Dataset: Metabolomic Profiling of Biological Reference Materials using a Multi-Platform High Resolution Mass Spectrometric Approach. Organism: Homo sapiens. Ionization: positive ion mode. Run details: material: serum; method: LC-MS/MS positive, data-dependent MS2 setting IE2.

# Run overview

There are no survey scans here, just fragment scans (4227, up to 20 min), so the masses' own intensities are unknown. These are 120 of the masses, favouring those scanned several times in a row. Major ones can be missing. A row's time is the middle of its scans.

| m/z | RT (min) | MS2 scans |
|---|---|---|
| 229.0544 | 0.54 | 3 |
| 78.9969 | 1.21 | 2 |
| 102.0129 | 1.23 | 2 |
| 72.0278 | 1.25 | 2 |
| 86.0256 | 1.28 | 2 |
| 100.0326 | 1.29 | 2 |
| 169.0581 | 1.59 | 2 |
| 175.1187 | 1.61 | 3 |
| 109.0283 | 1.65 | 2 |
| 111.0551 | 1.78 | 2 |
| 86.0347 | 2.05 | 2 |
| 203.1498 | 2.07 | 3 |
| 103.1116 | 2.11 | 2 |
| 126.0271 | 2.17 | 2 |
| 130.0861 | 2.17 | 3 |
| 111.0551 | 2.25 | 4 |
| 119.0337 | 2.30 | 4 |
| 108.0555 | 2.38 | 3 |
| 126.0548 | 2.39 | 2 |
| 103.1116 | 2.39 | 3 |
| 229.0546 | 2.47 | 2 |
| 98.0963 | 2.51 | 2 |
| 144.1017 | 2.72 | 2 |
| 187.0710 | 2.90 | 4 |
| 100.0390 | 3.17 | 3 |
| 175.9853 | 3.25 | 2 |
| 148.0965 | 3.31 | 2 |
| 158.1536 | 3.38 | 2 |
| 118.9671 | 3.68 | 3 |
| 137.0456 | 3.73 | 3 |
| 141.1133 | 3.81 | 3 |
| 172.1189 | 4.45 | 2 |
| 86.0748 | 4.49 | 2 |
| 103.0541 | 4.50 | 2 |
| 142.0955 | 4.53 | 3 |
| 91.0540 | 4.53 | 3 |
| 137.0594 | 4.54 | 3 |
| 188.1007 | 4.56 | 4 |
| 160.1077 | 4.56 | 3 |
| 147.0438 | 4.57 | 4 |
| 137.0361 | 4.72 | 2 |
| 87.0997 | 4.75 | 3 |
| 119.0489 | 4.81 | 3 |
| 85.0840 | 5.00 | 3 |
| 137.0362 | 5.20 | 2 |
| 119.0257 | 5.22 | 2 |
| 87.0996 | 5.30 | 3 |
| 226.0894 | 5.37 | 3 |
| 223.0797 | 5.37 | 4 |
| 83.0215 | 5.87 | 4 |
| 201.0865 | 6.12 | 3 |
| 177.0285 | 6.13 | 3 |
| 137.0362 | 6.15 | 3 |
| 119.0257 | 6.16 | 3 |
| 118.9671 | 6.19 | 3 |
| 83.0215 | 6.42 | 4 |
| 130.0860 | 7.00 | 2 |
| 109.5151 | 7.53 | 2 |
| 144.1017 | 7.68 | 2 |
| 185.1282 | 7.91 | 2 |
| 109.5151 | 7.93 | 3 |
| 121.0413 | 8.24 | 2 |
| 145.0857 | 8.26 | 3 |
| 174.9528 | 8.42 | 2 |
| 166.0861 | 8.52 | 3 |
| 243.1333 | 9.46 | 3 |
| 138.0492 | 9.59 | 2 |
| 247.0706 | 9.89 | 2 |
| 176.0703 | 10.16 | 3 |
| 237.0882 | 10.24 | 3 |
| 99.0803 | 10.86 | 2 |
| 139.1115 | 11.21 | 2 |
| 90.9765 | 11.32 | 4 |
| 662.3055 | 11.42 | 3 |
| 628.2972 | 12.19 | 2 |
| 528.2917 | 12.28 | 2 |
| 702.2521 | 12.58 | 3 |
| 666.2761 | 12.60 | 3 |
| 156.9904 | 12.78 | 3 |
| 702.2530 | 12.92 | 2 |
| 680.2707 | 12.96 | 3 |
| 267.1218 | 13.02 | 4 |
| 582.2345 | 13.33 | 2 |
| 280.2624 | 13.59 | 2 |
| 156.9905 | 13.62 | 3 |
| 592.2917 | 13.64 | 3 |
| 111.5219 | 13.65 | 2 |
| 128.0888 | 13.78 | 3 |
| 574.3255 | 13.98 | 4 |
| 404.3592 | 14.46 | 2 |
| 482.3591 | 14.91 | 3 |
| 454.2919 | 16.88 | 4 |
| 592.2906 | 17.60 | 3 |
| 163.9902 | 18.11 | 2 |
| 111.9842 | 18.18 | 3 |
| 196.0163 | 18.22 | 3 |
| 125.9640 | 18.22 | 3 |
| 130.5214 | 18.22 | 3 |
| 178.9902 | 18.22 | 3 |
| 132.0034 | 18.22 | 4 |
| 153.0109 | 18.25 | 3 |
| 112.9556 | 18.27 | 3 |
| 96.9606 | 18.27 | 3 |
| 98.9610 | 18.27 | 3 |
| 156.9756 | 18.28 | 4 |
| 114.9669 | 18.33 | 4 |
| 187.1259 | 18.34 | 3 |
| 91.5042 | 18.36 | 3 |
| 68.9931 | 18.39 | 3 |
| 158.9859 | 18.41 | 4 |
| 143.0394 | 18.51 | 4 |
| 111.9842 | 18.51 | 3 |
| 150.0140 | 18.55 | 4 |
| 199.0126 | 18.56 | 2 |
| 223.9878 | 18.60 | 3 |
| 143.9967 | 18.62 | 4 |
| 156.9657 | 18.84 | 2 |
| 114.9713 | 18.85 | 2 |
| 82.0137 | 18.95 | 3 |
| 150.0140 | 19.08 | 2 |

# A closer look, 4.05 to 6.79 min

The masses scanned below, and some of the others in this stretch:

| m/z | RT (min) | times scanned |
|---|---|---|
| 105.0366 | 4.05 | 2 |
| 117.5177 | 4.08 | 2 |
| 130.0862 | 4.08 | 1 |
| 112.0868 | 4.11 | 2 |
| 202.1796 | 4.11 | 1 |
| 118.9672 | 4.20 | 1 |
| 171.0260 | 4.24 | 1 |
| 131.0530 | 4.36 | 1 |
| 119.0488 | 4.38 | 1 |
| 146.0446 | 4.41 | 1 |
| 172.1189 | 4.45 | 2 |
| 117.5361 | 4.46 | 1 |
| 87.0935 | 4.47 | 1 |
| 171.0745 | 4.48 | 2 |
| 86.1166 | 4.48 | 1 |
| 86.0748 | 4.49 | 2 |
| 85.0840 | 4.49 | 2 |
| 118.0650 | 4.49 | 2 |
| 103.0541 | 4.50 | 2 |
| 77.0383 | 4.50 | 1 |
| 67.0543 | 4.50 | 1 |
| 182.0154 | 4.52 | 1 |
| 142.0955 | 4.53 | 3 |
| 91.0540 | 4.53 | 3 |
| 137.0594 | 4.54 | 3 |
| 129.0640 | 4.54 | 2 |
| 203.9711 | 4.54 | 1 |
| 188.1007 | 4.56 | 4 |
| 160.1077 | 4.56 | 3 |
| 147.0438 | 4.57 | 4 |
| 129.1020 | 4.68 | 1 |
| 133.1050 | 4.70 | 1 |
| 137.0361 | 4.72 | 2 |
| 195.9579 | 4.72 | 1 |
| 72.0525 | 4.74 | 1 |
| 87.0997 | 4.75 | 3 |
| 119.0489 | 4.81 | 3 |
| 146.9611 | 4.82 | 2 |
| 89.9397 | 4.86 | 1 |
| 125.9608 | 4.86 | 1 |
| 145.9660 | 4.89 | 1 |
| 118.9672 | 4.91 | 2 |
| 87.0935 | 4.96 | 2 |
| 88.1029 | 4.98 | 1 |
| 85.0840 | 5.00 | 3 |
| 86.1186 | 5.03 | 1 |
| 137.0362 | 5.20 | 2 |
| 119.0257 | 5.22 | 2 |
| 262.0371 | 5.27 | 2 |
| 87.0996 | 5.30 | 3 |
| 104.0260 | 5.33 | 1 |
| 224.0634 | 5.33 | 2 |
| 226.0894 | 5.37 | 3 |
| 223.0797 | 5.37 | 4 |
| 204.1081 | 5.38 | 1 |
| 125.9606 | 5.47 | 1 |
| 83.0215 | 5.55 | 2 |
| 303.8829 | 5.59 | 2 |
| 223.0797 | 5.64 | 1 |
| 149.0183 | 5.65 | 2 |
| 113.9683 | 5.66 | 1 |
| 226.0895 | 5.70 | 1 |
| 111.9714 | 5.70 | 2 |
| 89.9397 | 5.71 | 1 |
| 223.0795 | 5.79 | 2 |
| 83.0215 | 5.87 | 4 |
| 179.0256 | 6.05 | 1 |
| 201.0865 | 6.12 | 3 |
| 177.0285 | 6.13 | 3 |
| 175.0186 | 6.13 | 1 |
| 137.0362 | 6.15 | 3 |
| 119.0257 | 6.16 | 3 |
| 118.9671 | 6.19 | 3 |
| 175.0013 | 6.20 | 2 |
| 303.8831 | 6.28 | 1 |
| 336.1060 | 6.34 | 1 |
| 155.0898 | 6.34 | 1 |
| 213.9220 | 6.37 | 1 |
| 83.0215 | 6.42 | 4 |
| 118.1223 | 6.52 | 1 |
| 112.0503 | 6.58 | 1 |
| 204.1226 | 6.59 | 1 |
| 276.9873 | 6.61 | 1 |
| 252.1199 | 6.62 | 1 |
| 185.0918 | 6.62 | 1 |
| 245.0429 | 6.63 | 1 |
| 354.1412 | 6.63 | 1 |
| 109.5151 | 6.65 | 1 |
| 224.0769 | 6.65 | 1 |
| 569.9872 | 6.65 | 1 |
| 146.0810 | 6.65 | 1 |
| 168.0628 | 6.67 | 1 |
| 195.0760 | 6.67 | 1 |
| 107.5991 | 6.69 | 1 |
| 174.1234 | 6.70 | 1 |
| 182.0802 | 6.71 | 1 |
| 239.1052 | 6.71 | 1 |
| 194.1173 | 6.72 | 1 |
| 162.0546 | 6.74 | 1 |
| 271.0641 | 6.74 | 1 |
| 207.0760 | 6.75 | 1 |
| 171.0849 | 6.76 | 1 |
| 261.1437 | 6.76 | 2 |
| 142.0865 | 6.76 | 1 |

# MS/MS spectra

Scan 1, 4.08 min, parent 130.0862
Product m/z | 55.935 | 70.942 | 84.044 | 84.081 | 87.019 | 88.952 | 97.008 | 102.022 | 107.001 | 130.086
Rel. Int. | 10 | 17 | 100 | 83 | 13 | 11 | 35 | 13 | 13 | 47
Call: Ion formula C6H12NO2+; adduct and structure open. Confidence 1.00.
Annotated peaks: 84.044: C4H6NO+ (loss of C2H6O); 84.081: C5H10N+ (loss of CH2O2); 130.086: C6H12NO2+ precursor

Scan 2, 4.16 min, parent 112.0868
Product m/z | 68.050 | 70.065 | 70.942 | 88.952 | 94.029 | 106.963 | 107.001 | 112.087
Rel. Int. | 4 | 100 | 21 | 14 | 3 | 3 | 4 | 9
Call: Ion C5H10N3+, likely [M+H]+ of C5H9N3; structure open. Confidence 0.73.
Possible structures for C5H9N3 [M+H]+ (probability): 2,5-dihydropyrrole-1-carboximidamide, N=C(N)N1CC=CC1 0.23; pyrrolidin-2-ylcyanamide, N#CNC1CCCN1 0.23; something else 0.54
Annotated peaks: 68.050: C4H6N+ (loss of CH4N2); 70.065: C4H8N+ (loss of CH2N2); 112.087: C5H10N3+ precursor

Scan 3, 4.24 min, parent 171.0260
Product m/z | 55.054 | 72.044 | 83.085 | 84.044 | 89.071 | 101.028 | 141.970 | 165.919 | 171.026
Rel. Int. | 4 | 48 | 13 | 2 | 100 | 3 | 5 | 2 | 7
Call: Ion formula probably C5H8NaO5+. Another ion of the same compound would help confirm this.

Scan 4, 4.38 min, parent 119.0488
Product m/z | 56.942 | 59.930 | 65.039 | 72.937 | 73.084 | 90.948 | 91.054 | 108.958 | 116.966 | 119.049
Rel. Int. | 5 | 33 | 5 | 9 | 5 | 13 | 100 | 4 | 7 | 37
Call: Ion formula C8H7O+; adduct and structure open. May be an in-source fragment. Confidence 1.00.
Annotated peaks: 65.039: C5H5+ (loss of C3H2O); 91.054: C7H7+ (loss of CO); 119.049: C8H7O+ precursor

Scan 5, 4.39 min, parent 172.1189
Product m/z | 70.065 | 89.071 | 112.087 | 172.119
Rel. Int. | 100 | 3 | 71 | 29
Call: Ion C6H14N5O+, likely [M+H]+ of C6H13N5O; structure open. Confidence 0.87.
Annotated peaks: 70.065: C4H8N+; 112.087: C5H10N3+ (loss of CH4N2O); 172.119: C6H14N5O+ precursor

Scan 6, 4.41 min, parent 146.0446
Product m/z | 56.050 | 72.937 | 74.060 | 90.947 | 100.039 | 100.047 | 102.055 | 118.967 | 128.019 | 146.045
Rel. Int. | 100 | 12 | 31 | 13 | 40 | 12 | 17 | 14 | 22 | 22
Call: Ion C5H8NO4+, likely [M+H]+ of C5H7NO4; structure open. Confidence 0.79. Likely class: Carboxylic acids and derivatives.
Possible structures for C5H7NO4 [M+H]+ (probability): 5-methyl-2-oxo-1,3-oxazolidine-4-carboxylic acid, CC1OC(=O)NC1C(=O)O 0.15; [(2S,3R)-2-methyl-4-oxooxetan-3-yl]carbamic acid, CC1OC(=O)C1NC(=O)O 0.07; 2-oxo-1,3-oxazinane-4-carboxylic acid, O=C1NC(C(=O)O)CCO1 0.06; something else 0.72
Annotated peaks: 56.050: C3H6N+ (loss of C2H2O4); 74.060: C3H8NO+ (loss of C2O3); 100.039: C4H6NO2+ (loss of CH2O2); 102.055: C4H8NO2+ (loss of CO2); 146.045: C5H8NO4+ precursor

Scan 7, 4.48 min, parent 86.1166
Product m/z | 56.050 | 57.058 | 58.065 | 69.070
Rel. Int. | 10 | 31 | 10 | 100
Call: No confident formula. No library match.

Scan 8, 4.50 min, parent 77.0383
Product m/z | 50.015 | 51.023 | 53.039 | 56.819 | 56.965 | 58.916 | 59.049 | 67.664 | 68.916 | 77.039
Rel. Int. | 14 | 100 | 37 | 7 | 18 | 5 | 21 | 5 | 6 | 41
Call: Ion formula probably C6H5+. Confidence 0.67.
Possible structures for C6H6O [M+H-H2O]+ (probability): Phenol, Oc1ccccc1 0.38; something else 0.62
Annotated peaks: 50.015: C4H2+•; 51.023: C4H3+ (loss of C2H2); 77.039: C6H5+ precursor

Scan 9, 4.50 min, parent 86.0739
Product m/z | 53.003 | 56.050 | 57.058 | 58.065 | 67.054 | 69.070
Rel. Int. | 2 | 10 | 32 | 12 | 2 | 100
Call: Fragments with one fitting formula: 69.070 C5H9+. No confident formula. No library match.

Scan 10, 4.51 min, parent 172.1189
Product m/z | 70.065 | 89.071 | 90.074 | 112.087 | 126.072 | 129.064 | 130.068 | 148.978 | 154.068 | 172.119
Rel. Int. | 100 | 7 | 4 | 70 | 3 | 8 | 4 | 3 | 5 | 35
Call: Ion C6H14N5O+, likely [M+H]+ of C6H13N5O; structure open. Confidence 0.85.
Annotated peaks: 70.065: C4H8N+; 89.071: C3H9N2O+ (loss of C3H5N3); 112.087: C5H10N3+ (loss of CH4N2O); 172.119: C6H14N5O+ precursor

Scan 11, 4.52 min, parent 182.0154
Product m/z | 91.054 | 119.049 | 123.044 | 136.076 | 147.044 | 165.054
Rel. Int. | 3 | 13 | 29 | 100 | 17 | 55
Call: No confident formula. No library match.

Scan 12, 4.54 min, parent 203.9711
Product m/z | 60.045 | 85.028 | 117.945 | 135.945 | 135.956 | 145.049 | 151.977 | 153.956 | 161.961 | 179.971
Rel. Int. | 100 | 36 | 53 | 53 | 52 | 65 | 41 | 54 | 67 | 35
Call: Reads as inorganic or metal-containing ion. Confidence 0.80.

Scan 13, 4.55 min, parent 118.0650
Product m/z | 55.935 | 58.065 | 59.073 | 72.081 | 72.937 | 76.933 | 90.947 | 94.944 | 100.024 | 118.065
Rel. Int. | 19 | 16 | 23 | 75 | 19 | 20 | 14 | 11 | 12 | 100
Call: Ion formula C8H8N+; adduct and structure open. This scan alone may not settle the call.

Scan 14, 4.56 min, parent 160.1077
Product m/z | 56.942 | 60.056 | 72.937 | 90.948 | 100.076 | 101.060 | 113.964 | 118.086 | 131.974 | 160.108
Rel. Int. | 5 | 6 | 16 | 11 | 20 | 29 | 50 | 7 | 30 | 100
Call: Ion C6H14N3O2+, likely [M+H]+ of C6H13N3O2; structure open.

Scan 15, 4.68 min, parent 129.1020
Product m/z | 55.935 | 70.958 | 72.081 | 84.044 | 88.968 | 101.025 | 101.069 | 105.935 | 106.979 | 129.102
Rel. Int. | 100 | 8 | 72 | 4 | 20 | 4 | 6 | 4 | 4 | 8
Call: Ion C6H13N2O+, likely [M+H]+ of C6H12N2O; structure open.

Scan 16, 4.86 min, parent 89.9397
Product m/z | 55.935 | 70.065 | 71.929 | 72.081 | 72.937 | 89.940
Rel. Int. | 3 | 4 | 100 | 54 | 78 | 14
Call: Reads as inorganic or metal-containing ion. Confidence 0.80.

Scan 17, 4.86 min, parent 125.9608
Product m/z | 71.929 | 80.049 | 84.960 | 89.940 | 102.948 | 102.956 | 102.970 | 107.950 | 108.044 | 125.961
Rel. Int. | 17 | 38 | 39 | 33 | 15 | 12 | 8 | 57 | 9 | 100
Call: Reads as inorganic or metal-containing ion. Confidence 0.80.

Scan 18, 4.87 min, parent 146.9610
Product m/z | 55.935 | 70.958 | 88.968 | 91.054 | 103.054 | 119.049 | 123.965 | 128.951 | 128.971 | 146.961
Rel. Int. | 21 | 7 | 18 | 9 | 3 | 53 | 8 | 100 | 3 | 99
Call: Reads as inorganic or metal-containing ion. Confidence 0.80.

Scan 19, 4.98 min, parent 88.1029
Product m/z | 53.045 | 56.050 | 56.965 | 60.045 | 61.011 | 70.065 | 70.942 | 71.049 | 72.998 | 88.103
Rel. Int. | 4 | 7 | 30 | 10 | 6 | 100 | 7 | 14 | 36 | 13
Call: No confident formula. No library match.

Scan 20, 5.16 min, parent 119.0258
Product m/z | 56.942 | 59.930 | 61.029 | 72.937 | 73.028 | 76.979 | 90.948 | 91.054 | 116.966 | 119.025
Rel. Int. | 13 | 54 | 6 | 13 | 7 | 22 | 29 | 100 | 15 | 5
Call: Reads as inorganic or metal-containing ion. Confidence 0.80.

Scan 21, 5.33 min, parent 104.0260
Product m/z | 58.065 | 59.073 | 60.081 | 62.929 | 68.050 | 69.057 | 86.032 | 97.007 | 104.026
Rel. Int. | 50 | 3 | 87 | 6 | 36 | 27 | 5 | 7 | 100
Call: Mass differences fit HCl to 68.050. Fragments with one fitting formula: 68.050 C4H6N+. No confident formula. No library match.

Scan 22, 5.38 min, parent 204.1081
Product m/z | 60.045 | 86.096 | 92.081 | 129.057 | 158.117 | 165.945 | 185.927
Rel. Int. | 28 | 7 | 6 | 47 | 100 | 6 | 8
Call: No confident formula. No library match.

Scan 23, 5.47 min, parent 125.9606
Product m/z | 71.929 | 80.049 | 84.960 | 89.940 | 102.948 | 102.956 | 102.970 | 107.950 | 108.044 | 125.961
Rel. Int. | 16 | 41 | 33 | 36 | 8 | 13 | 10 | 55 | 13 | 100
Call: Reads as inorganic or metal-containing ion. Confidence 0.80.

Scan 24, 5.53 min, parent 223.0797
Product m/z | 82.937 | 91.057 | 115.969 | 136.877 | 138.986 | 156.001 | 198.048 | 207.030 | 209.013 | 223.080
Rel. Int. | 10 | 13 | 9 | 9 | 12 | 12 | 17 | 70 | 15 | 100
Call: Reads as siloxane background ion. Confidence 0.95.

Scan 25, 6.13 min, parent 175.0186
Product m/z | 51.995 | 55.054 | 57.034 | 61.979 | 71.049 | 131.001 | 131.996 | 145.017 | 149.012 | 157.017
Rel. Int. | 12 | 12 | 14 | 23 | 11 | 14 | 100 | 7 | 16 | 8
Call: Fragments with one fitting formula: 71.049 C4H7O+, 57.034 C3H5O+, 55.054 C4H7+. No confident formula. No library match.

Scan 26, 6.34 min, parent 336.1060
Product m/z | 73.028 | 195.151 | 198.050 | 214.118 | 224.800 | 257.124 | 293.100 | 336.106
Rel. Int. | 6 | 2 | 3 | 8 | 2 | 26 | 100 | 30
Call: Mass differences fit HNCO to 293.100. Fragments with one fitting formula: 73.028 C3H5O2+. No confident formula. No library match.

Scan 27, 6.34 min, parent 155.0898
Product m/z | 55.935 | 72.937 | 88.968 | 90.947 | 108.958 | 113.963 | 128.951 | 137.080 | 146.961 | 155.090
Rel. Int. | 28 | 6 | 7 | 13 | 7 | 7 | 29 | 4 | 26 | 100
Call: Mass differences fit H2O to 137.080. No confident formula. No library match.

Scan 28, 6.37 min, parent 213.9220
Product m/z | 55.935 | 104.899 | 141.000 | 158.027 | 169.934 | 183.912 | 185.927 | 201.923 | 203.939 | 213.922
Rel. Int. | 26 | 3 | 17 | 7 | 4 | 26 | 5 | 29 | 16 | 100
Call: Reads as inorganic or metal-containing ion. Confidence 0.80.

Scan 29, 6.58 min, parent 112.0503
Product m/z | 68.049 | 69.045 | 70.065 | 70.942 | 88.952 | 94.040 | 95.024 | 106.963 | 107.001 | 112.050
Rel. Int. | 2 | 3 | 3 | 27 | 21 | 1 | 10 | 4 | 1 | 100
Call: Ion C4H6N3O+, likely [M+H]+ of C4H5N3O; structure open.

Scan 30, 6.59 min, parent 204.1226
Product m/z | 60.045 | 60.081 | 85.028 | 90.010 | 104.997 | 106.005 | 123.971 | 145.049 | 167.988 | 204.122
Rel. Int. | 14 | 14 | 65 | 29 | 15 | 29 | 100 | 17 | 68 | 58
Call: Ion formula C9H18NO4+; adduct and structure open.

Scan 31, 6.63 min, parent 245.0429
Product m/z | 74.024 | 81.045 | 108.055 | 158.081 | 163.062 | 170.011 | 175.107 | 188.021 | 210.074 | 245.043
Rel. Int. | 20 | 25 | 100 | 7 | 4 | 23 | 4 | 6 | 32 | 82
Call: Mass differences fit C2H5NO2 to 170.011. Fragments with one fitting formula: 108.055 C5H6N3+, 81.045 C4H5N2+, 74.024 C2H4NO2+. Formula candidates: C8H10ClN4O3+, score 0.36. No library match.

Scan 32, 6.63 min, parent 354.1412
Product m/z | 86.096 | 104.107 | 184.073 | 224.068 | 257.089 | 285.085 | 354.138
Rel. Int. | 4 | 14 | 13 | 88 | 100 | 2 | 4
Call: Fragments with one fitting formula: 104.107 C5H14NO+. Formula candidates: C12H25N3O7P+, score 0.26; C17H21N3NaO4+, score 0.14. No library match.

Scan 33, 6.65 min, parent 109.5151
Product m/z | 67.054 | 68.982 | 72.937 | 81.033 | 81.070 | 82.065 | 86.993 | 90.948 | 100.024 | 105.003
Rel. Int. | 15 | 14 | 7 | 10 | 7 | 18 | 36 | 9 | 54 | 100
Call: No confident formula. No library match.

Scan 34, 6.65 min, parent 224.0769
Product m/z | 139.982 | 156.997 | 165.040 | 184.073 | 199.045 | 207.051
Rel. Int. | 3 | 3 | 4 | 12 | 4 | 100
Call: Mass differences fit NH3 to 207.051. Formula candidates: C8H18NO2S2+, score 0.17. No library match.

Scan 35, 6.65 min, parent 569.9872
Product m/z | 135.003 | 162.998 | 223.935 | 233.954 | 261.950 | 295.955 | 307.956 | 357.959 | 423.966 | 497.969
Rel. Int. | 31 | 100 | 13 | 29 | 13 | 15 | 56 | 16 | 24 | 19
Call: Reads as inorganic or metal-containing ion. Confidence 0.80.

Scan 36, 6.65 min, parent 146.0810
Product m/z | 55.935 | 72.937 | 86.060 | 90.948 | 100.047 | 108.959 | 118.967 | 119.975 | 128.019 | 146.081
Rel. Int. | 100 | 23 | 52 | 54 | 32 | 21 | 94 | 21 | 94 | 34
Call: Ion C6H12NO3+, likely [M+H]+ of C6H11NO3; structure open. Some main peaks are unassigned, so the spectrum may be mixed.

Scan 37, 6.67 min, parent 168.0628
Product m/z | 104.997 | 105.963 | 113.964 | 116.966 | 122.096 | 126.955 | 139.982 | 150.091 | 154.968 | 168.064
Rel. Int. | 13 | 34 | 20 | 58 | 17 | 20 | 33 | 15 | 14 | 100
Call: Comes out with scan 36, and together they fit one molecule, C6H11NO3, as [M+H]+ there and [M+Na]+ here. The ion is then C6H11NNaO3+.

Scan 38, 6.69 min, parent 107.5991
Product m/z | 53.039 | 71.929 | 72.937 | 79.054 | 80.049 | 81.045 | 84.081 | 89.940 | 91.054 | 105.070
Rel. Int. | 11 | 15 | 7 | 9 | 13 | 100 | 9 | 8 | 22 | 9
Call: No confident formula. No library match.

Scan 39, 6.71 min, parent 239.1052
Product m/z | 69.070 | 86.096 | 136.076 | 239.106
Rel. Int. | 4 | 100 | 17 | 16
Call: Formula candidates: C8H19N2O4S+, score 0.58. If right, neutral C8H18N2O4S, [M+H]+. If C8H19N2O4S+: peaks explained: 136.076 C8H10NO+, 86.096 C5H12N+. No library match.

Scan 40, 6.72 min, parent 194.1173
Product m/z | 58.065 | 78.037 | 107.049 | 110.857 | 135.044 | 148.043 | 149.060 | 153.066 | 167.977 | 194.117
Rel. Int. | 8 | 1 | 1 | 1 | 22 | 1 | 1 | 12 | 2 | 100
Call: [M]+ of C11H16NO2; best candidate, uncertain: (4-carboxyphenyl)methyl-trimethylazanium, C[N+](C)(C)Cc1ccc(C(=O)O)cc1. Confidence 0.54.
Possible structures for C11H16NO2 [M]+ (probability): (4-carboxyphenyl)methyl-trimethylazanium, C[N+](C)(C)Cc1ccc(C(=O)O)cc1 0.54; (3-carboxyphenyl)methyl-trimethylazanium, C[N+](C)(C)Cc1cccc(C(=O)O)c1 0.06; something else 0.40
Annotated peaks: 58.065: C3H8N+; 107.049: C7H7O+ (loss of C4H9NO); 135.044: C8H7O2+ (loss of C3H9N); 149.060: C9H9O2+ (loss of C2H7N); 194.117: C11H16NO2+ precursor

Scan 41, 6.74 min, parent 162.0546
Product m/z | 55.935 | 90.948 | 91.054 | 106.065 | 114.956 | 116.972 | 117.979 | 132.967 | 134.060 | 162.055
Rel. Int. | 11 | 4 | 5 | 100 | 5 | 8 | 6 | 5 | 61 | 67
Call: Ion C9H8NO2+, likely [M+H]+ of C9H7NO2; structure open. This scan alone may not settle the call. Confidence 0.92.
Possible structures for C9H7NO2 [M+H]+ (probability): 6-Amino-2H-chromen-2-one, Nc1ccc2oc(=O)ccc2c1 0.14; 3-Aminocoumarin, Nc1cc2ccccc2oc1=O 0.04; something else 0.82
Annotated peaks: 91.054: C7H7+ (loss of C2HNO2); 106.065: C7H8N+ (loss of C2O2); 134.060: C8H8NO+ (loss of CO); 162.055: C9H8NO2+ precursor

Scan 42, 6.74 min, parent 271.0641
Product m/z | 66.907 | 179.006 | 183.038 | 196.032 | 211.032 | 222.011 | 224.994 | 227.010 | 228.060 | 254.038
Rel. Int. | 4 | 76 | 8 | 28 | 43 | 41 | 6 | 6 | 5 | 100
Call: Mass differences fit NH3 to 254.038, C2H5NO2 to 196.032. Formula candidates: C7H12N4NaO6+, score 0.31. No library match.

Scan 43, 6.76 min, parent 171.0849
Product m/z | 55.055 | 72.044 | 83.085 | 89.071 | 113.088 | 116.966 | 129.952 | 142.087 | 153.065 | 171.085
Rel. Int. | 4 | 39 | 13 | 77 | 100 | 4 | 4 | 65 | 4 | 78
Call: Fragments with one fitting formula: 89.071 C3H9N2O+, 83.085 C6H11+, 72.044 C3H6NO+. No confident formula. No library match.

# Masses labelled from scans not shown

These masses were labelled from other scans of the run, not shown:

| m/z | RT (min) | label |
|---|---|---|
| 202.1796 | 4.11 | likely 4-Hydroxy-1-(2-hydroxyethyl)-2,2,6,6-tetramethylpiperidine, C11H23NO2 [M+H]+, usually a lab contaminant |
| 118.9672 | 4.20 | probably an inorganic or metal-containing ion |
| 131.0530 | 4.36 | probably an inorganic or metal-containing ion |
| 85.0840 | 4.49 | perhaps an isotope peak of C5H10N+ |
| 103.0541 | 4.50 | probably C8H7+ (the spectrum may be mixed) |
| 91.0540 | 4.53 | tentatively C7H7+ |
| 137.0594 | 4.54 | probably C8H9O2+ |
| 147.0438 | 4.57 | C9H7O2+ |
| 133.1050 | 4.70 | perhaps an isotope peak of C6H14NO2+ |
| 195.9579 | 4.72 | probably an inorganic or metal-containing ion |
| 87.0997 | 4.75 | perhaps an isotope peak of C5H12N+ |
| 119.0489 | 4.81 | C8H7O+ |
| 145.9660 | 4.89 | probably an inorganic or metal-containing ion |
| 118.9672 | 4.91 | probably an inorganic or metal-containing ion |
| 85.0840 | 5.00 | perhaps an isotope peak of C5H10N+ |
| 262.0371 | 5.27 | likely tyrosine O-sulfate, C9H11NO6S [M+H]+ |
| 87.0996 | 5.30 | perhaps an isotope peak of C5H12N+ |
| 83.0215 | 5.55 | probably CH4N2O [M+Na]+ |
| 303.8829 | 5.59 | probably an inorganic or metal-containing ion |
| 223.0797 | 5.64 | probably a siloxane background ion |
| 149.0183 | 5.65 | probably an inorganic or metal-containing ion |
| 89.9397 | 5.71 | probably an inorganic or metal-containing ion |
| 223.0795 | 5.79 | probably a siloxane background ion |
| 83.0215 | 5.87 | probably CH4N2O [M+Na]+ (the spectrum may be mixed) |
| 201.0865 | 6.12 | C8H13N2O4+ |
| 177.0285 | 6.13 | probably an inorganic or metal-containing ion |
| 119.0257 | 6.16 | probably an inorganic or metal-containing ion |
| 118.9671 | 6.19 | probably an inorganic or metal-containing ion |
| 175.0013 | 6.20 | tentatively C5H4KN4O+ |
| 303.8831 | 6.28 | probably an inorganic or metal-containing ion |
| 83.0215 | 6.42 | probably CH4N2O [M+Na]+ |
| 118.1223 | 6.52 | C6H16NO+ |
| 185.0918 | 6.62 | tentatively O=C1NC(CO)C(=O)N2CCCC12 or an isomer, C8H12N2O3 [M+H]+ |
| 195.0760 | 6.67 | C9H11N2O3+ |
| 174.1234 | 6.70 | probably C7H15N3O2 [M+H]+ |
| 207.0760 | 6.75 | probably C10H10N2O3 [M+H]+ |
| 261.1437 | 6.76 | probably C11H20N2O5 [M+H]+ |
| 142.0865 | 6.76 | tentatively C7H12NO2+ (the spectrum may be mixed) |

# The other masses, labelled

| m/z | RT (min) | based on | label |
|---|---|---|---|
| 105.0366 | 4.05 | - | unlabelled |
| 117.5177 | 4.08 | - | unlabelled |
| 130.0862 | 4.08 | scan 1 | C6H12NO2+ |
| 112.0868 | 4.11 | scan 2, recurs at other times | probably C5H9N3 [M+H]+ (perhaps background, or a peak's tail) |
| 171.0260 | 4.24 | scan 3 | tentatively C5H8NaO5+ |
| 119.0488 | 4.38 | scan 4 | C8H7O+ |
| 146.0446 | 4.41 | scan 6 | probably C5H7NO4 [M+H]+ |
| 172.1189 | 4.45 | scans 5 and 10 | probably C6H13N5O [M+H]+ |
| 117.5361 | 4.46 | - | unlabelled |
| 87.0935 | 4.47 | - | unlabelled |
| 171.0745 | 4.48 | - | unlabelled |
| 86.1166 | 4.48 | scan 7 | unlabelled |
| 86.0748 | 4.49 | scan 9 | unlabelled |
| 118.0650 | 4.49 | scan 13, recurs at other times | probably C8H8N+ (perhaps background, or a peak's tail) |
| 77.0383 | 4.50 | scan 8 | tentatively C6H5+ |
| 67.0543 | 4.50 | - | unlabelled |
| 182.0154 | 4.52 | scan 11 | unlabelled |
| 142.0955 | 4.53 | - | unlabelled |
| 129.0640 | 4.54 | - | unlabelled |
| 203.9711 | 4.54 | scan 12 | probably an inorganic or metal-containing ion |
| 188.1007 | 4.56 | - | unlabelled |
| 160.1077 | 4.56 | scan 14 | probably C6H13N3O2 [M+H]+ |
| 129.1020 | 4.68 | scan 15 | probably C6H12N2O [M+H]+ |
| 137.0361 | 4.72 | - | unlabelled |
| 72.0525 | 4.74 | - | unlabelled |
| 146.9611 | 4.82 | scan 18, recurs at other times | probably an inorganic or metal-containing ion (perhaps background, or a peak's tail) |
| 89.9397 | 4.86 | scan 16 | probably an inorganic or metal-containing ion |
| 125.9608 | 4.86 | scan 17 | probably an inorganic or metal-containing ion |
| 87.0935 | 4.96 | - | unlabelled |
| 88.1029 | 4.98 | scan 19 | unlabelled |
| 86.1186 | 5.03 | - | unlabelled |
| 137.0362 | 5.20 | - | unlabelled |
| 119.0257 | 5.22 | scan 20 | probably an inorganic or metal-containing ion |
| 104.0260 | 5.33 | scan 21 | unlabelled |
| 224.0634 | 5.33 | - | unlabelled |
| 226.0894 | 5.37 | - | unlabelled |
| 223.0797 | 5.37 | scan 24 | probably a siloxane background ion |
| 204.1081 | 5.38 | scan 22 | unlabelled |
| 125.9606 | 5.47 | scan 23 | probably an inorganic or metal-containing ion |
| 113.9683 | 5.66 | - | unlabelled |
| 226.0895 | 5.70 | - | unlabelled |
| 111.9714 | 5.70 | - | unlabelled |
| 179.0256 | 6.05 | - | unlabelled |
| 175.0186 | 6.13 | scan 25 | unlabelled |
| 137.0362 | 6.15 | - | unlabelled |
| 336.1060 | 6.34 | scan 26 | unlabelled |
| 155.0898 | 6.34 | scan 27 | unlabelled |
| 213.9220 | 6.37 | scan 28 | probably an inorganic or metal-containing ion |
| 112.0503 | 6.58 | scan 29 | probably C4H5N3O [M+H]+ |
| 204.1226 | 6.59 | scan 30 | probably C9H18NO4+ |
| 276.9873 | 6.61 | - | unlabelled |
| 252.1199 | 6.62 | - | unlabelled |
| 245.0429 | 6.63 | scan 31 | unlabelled |
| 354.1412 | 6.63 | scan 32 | unlabelled |
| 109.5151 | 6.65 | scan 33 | unlabelled |
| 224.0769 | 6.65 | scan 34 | unlabelled |
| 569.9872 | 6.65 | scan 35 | probably an inorganic or metal-containing ion |
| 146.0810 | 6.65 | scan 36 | probably C6H11NO3 [M+H]+ (the spectrum may be mixed) |
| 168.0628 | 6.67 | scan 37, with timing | probably [M+Na]+ of the molecule that gives 146.0810 (C6H11NO3) |
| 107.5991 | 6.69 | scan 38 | unlabelled |
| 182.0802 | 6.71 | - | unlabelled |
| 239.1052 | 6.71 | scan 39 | unlabelled |
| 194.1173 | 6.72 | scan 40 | tentatively (4-carboxyphenyl)methyl-trimethylazanium, C11H16NO2 [M]+, usually a lab contaminant |
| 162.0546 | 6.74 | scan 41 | probably C9H7NO2 [M+H]+ |
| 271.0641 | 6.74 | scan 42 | unlabelled |
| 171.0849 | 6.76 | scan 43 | unlabelled |

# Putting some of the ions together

- At 6.65 min, 2 masses probably come from one molecule, C6H11NO3: 146.0810 [M+H]+ and 168.0628 [M+Na]+.